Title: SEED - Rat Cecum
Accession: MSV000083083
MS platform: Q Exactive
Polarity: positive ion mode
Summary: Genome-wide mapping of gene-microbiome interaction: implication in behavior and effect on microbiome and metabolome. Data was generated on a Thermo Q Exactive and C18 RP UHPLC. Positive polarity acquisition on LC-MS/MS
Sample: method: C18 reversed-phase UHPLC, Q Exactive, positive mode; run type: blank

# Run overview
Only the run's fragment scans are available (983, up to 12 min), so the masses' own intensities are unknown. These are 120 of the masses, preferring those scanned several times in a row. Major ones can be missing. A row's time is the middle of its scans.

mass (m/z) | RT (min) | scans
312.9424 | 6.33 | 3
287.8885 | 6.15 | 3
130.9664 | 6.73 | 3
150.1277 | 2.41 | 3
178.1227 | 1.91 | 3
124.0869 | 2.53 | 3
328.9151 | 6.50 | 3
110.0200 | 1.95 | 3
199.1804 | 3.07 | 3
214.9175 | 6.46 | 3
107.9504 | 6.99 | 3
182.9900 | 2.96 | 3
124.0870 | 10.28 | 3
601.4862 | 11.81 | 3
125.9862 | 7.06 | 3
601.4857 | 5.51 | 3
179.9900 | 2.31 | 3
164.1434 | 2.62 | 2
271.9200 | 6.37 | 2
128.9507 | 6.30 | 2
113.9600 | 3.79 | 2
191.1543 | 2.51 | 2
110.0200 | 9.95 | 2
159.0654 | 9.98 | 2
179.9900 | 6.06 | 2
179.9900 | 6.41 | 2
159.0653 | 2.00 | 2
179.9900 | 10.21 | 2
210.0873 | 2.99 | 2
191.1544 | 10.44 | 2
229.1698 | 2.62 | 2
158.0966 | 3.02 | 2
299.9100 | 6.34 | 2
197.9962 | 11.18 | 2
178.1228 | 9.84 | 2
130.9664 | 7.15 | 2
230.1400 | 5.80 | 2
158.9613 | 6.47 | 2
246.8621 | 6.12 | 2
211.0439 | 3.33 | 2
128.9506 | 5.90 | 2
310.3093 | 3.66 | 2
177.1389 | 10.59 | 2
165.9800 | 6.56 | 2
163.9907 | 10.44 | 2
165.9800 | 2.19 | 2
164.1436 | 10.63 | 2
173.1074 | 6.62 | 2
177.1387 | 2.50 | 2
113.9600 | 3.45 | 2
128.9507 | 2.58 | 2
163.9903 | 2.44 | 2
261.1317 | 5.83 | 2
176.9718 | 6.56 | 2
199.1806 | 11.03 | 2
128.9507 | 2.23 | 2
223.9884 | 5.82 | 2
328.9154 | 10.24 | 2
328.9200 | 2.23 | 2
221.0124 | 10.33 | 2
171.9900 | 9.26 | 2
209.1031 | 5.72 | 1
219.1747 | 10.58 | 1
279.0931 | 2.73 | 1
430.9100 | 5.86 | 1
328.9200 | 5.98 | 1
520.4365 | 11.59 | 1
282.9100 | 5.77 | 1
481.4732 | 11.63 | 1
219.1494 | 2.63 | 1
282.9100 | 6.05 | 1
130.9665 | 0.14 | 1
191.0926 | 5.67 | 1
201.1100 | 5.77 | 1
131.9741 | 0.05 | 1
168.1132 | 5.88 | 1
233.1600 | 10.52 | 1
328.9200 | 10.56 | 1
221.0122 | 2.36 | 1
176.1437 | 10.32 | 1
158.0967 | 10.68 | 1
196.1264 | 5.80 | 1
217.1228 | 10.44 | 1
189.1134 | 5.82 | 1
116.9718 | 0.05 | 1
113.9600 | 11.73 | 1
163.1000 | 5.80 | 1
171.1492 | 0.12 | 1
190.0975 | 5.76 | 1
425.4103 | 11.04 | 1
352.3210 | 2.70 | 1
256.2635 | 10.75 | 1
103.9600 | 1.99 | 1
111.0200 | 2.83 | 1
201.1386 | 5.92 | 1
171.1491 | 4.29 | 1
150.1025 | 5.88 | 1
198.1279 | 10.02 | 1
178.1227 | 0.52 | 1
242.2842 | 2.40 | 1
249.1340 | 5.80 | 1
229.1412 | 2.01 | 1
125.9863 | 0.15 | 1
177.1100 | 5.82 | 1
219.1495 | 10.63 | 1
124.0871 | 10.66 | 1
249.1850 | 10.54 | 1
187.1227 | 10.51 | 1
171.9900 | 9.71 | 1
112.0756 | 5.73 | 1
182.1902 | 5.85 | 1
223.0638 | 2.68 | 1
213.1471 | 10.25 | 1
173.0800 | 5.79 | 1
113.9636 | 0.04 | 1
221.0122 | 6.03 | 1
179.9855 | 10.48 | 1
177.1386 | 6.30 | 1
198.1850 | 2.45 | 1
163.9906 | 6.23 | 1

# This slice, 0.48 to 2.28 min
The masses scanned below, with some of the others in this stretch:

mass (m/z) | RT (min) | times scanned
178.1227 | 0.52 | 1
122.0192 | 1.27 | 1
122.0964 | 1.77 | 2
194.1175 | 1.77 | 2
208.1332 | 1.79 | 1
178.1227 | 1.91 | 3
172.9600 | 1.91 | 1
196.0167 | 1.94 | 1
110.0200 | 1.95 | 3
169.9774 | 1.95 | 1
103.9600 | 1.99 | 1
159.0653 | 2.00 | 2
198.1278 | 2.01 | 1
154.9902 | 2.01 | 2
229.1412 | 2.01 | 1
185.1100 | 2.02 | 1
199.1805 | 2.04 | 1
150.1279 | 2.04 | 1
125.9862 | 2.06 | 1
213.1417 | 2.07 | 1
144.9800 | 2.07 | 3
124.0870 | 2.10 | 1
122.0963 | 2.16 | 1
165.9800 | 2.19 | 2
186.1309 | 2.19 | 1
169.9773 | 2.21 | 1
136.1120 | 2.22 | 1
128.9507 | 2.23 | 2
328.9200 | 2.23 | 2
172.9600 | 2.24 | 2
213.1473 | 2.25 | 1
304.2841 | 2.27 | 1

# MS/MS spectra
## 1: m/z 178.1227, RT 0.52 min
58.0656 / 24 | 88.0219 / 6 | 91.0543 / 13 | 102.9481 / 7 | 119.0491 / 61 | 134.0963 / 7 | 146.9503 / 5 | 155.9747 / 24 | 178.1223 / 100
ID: Composition C11H16NO+; not identified further. Confidence 1.00.
Possible structures for C11H16NO [M]+ (probability):
  trimethyl(phenacyl)azanium, C[N+](C)(C)CC(=O)c1ccccc1: 0.23
  (3-formylphenyl)methyl-trimethylazanium, C[N+](C)(C)Cc1cccc(C=O)c1: 0.18
  (2-formylphenyl)methyl-trimethylazanium, C[N+](C)(C)Cc1ccccc1C=O: 0.17
  (4-formylphenyl)methyl-trimethylazanium, C[N+](C)(C)Cc1ccc(C=O)cc1: 0.04
  something else: 0.38
Peak formulas, by exact mass:
  58.0656 = C3H8N+
  91.0543 = C7H7+
  119.0491 = C8H7O+
  134.0963 = C9H12N+
  178.1223 = C11H16NO+ (precursor)

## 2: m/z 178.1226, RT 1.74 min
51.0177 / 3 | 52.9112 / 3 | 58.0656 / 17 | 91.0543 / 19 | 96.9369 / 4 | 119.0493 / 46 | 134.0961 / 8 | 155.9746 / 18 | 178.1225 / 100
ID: Composition C11H16NO+; not identified further. Confidence 1.00.
Possible structures for C11H16NO [M]+ (probability):
  (3-formylphenyl)methyl-trimethylazanium, C[N+](C)(C)Cc1cccc(C=O)c1: 0.17
  (2-formylphenyl)methyl-trimethylazanium, C[N+](C)(C)Cc1ccccc1C=O: 0.17
  trimethyl(phenacyl)azanium, C[N+](C)(C)CC(=O)c1ccccc1: 0.16
  (4-formylphenyl)methyl-trimethylazanium, C[N+](C)(C)Cc1ccc(C=O)cc1: 0.04
  something else: 0.46
Peak formulas, by exact mass:
  58.0656 = C3H8N+
  91.0543 = C7H7+
  119.0493 = C8H7O+
  134.0961 = C9H12N+
  178.1225 = C11H16NO+ (precursor)

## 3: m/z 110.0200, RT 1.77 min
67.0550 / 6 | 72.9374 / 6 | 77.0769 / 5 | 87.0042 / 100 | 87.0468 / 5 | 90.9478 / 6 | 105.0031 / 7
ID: Reads as inorganic or metal-containing ion. This scan alone may not settle the call. Confidence 0.90.

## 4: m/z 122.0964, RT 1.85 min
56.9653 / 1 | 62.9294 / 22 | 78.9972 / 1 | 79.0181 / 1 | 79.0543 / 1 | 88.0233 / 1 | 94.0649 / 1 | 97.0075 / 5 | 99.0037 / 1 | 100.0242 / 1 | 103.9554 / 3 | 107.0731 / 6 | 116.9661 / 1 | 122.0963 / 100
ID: C8H12N+; most likely C8H11N as [M+H]+. No structure assigned.

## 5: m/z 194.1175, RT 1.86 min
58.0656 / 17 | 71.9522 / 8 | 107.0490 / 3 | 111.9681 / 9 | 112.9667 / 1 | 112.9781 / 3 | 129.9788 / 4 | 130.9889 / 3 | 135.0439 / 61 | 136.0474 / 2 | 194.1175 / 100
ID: [M]+ of C11H16NO2; a weak lead is (4-carboxyphenyl)methyl-trimethylazanium, C[N+](C)(C)Cc1ccc(C(=O)O)cc1 or something close to it. Confidence 0.51.
Possible structures for C11H16NO2 [M]+ (probability):
  (4-carboxyphenyl)methyl-trimethylazanium, C[N+](C)(C)Cc1ccc(C(=O)O)cc1: 0.30
  (3-carboxyphenyl)methyl-trimethylazanium, C[N+](C)(C)Cc1cccc(C(=O)O)c1: 0.03
  something else: 0.67
Peak formulas, by exact mass:
  58.0656 = C3H8N+
  107.0490 = C7H7O+
  135.0439 = C8H7O2+
  194.1175 = C11H16NO2+ (precursor)

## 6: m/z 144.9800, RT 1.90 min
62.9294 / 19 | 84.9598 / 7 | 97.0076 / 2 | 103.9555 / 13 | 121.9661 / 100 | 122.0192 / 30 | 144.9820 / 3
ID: Reads as inorganic or metal-containing ion. Confidence 0.80.

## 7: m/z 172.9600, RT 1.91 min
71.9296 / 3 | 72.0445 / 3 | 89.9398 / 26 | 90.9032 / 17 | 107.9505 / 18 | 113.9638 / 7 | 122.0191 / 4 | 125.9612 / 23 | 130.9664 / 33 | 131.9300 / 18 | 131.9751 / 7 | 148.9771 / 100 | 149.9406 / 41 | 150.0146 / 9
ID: Reads as inorganic or metal-containing ion. Confidence 0.80.

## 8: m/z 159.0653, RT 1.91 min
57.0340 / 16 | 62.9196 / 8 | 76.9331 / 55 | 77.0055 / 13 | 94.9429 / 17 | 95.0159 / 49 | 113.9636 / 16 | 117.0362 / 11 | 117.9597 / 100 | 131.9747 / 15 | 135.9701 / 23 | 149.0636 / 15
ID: Reads as inorganic or metal-containing ion. This scan alone may not settle the call. Confidence 0.78.

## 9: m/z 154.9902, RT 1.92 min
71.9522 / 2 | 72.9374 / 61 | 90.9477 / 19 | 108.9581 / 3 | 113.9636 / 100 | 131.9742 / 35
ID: Reads as inorganic or metal-containing ion. Confidence 0.80.

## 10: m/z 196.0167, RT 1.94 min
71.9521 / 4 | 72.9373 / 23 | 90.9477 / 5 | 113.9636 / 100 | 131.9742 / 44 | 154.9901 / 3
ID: Reads as inorganic or metal-containing ion. Confidence 0.80.

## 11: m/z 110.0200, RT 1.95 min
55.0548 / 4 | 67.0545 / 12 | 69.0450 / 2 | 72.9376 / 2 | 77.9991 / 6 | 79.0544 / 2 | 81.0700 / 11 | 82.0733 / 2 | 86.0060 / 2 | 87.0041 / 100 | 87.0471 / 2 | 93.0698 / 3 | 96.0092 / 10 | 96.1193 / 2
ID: Reads as inorganic or metal-containing ion. This scan alone may not settle the call. Confidence 0.90.

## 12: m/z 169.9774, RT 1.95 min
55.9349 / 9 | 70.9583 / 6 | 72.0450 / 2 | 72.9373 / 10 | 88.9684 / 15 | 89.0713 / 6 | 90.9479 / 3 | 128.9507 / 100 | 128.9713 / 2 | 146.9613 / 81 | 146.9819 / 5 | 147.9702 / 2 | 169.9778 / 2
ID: Reads as inorganic or metal-containing ion. Confidence 0.80.

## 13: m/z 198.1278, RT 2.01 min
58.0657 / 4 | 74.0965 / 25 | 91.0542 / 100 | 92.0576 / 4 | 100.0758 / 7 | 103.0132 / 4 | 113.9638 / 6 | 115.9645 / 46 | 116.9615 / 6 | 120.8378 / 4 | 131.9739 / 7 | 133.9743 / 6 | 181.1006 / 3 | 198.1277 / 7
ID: Composition C14H16N+; not identified further. Confidence 0.97.
Peak formulas, by exact mass:
  91.0542 = C7H7+
  198.1277 = C14H16N+ (precursor)

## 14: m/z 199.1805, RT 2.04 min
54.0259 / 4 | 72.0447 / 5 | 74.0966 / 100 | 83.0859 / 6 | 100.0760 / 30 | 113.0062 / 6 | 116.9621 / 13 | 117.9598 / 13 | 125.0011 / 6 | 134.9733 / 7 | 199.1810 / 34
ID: C11H23N2O+; most likely C11H22N2O as [M+H]+. No structure assigned. Confidence 0.93.
Possible structures for C11H22N2O [M+H]+ (probability):
  3-cyclohexyl-1,1-diethylurea, CCN(CC)C(=O)NC1CCCCC1: 0.20
  something else: 0.80
Peak formulas, by exact mass:
  72.0447 = C3H6NO+
  74.0966 = C4H12N+
  83.0859 = C6H11+
  100.0760 = C5H10NO+
  199.1810 = C11H23N2O+ (precursor)

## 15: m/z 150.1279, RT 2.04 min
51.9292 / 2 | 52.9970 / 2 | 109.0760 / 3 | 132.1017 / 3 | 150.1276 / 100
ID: Tentative composition C10H16N+.

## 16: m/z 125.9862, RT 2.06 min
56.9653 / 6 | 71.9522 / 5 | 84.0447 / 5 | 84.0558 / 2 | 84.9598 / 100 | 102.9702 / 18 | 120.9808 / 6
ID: Likely calcium adduct ion: CaC3H4NO2+. Confidence 0.65.

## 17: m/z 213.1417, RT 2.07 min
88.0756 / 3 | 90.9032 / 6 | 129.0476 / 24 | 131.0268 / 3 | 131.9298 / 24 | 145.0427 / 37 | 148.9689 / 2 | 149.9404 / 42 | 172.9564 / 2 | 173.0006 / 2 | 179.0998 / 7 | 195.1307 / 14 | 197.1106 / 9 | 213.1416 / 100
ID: Reads as inorganic or metal-containing ion. This scan alone may not settle the call. Confidence 0.78.

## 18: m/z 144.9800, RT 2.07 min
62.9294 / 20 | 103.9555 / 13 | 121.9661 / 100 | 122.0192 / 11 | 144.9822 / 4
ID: Reads as inorganic or metal-containing ion. Confidence 0.80.

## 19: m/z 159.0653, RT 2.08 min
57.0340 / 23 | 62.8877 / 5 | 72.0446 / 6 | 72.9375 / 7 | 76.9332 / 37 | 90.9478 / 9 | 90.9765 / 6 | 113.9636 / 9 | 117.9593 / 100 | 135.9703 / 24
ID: Reads as inorganic or metal-containing ion. This scan alone may not settle the call. Confidence 0.78.

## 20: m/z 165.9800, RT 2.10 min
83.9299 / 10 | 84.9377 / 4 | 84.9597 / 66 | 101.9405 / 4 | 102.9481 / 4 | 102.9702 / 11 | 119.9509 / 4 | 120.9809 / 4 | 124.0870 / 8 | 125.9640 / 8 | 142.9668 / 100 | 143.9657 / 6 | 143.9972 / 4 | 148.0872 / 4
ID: Reads as inorganic or metal-containing ion. Confidence 0.80.

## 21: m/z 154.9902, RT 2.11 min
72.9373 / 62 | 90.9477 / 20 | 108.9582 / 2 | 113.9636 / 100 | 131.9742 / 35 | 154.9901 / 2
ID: Reads as inorganic or metal-containing ion. Confidence 0.80.

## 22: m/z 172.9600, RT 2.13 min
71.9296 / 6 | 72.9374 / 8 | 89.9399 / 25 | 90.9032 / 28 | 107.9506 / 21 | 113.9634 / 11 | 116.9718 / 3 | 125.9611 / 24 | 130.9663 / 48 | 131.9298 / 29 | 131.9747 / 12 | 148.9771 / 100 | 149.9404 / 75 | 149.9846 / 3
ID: Reads as inorganic or metal-containing ion. Confidence 0.80.

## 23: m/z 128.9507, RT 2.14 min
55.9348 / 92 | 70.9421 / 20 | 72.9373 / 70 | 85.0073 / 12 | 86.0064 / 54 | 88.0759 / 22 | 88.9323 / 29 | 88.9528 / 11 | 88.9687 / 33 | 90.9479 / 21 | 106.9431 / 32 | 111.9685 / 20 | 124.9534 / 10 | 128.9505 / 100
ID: Reads as inorganic or metal-containing ion. Confidence 0.80.

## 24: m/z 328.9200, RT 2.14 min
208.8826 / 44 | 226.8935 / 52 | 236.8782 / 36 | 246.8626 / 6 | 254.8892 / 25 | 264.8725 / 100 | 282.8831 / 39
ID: Reads as inorganic or metal-containing ion. Confidence 0.80.

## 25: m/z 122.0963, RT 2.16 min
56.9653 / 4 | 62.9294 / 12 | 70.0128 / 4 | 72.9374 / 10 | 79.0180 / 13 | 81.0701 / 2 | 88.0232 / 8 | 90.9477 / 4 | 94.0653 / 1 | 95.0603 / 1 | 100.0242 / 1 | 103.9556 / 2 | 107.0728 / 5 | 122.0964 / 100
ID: Composition C8H12N+; not identified further. This scan alone may not settle the call.

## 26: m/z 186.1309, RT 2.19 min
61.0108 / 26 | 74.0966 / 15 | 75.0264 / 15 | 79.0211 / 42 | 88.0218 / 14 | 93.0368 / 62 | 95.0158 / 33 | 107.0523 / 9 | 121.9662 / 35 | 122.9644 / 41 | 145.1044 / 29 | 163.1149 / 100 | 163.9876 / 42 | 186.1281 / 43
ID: Tentative composition C10H20NS+. This scan alone may not settle the call. Some main peaks are unassigned, so the spectrum may be mixed.

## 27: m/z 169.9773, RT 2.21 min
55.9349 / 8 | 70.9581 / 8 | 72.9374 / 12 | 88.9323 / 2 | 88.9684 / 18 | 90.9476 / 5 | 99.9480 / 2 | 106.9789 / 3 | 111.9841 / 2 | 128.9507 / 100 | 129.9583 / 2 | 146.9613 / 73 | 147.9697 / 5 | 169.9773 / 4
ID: Reads as inorganic or metal-containing ion. Confidence 0.80.

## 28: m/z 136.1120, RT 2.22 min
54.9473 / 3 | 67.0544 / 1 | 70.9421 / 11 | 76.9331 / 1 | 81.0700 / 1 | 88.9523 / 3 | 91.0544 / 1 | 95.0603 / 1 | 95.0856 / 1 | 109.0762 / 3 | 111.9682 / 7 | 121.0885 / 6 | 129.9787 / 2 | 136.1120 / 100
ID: Composition C9H14N+; not identified further.

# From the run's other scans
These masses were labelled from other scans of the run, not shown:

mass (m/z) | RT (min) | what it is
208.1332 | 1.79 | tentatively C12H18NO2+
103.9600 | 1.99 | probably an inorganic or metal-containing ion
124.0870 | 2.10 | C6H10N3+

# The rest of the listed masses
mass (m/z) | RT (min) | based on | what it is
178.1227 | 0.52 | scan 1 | C11H16NO+
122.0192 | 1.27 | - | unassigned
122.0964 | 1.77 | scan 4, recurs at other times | probably C8H11N [M+H]+ (perhaps background, or a peak's tail)
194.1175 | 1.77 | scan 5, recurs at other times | tentatively (4-carboxyphenyl)methyl-trimethylazanium or an isomer, C11H16NO2 [M]+, usually a lab contaminant (perhaps background, or a peak's tail)
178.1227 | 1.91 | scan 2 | C11H16NO+
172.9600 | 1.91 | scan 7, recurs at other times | probably an inorganic or metal-containing ion (perhaps background, or a peak's tail)
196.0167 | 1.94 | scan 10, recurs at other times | probably an inorganic or metal-containing ion (perhaps background, or a peak's tail)
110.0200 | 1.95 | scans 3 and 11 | probably an inorganic or metal-containing ion
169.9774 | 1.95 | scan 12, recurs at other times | probably an inorganic or metal-containing ion (perhaps background, or a peak's tail)
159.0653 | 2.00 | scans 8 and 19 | probably an inorganic or metal-containing ion
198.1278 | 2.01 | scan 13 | C14H16N+
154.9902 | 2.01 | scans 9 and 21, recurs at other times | probably an inorganic or metal-containing ion (perhaps background, or a peak's tail)
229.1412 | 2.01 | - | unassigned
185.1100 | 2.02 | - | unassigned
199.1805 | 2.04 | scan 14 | probably C11H22N2O [M+H]+
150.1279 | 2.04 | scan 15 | tentatively C10H16N+
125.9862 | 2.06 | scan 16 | probably a calcium adduct ion
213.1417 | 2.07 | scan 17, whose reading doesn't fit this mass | unassigned
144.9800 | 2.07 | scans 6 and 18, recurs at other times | probably an inorganic or metal-containing ion (perhaps background, or a peak's tail)
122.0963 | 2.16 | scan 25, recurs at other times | probably C8H12N+ (perhaps background, or a peak's tail)
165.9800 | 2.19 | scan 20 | probably an inorganic or metal-containing ion
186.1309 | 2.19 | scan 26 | tentatively C10H20NS+ (the spectrum may be mixed)
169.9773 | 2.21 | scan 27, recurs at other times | probably an inorganic or metal-containing ion (perhaps background, or a peak's tail)
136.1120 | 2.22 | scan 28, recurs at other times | probably C9H14N+ (perhaps background, or a peak's tail)
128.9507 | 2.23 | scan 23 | probably an inorganic or metal-containing ion
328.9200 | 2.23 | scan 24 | probably an inorganic or metal-containing ion
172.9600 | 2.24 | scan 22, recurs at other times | probably an inorganic or metal-containing ion (perhaps background, or a peak's tail)
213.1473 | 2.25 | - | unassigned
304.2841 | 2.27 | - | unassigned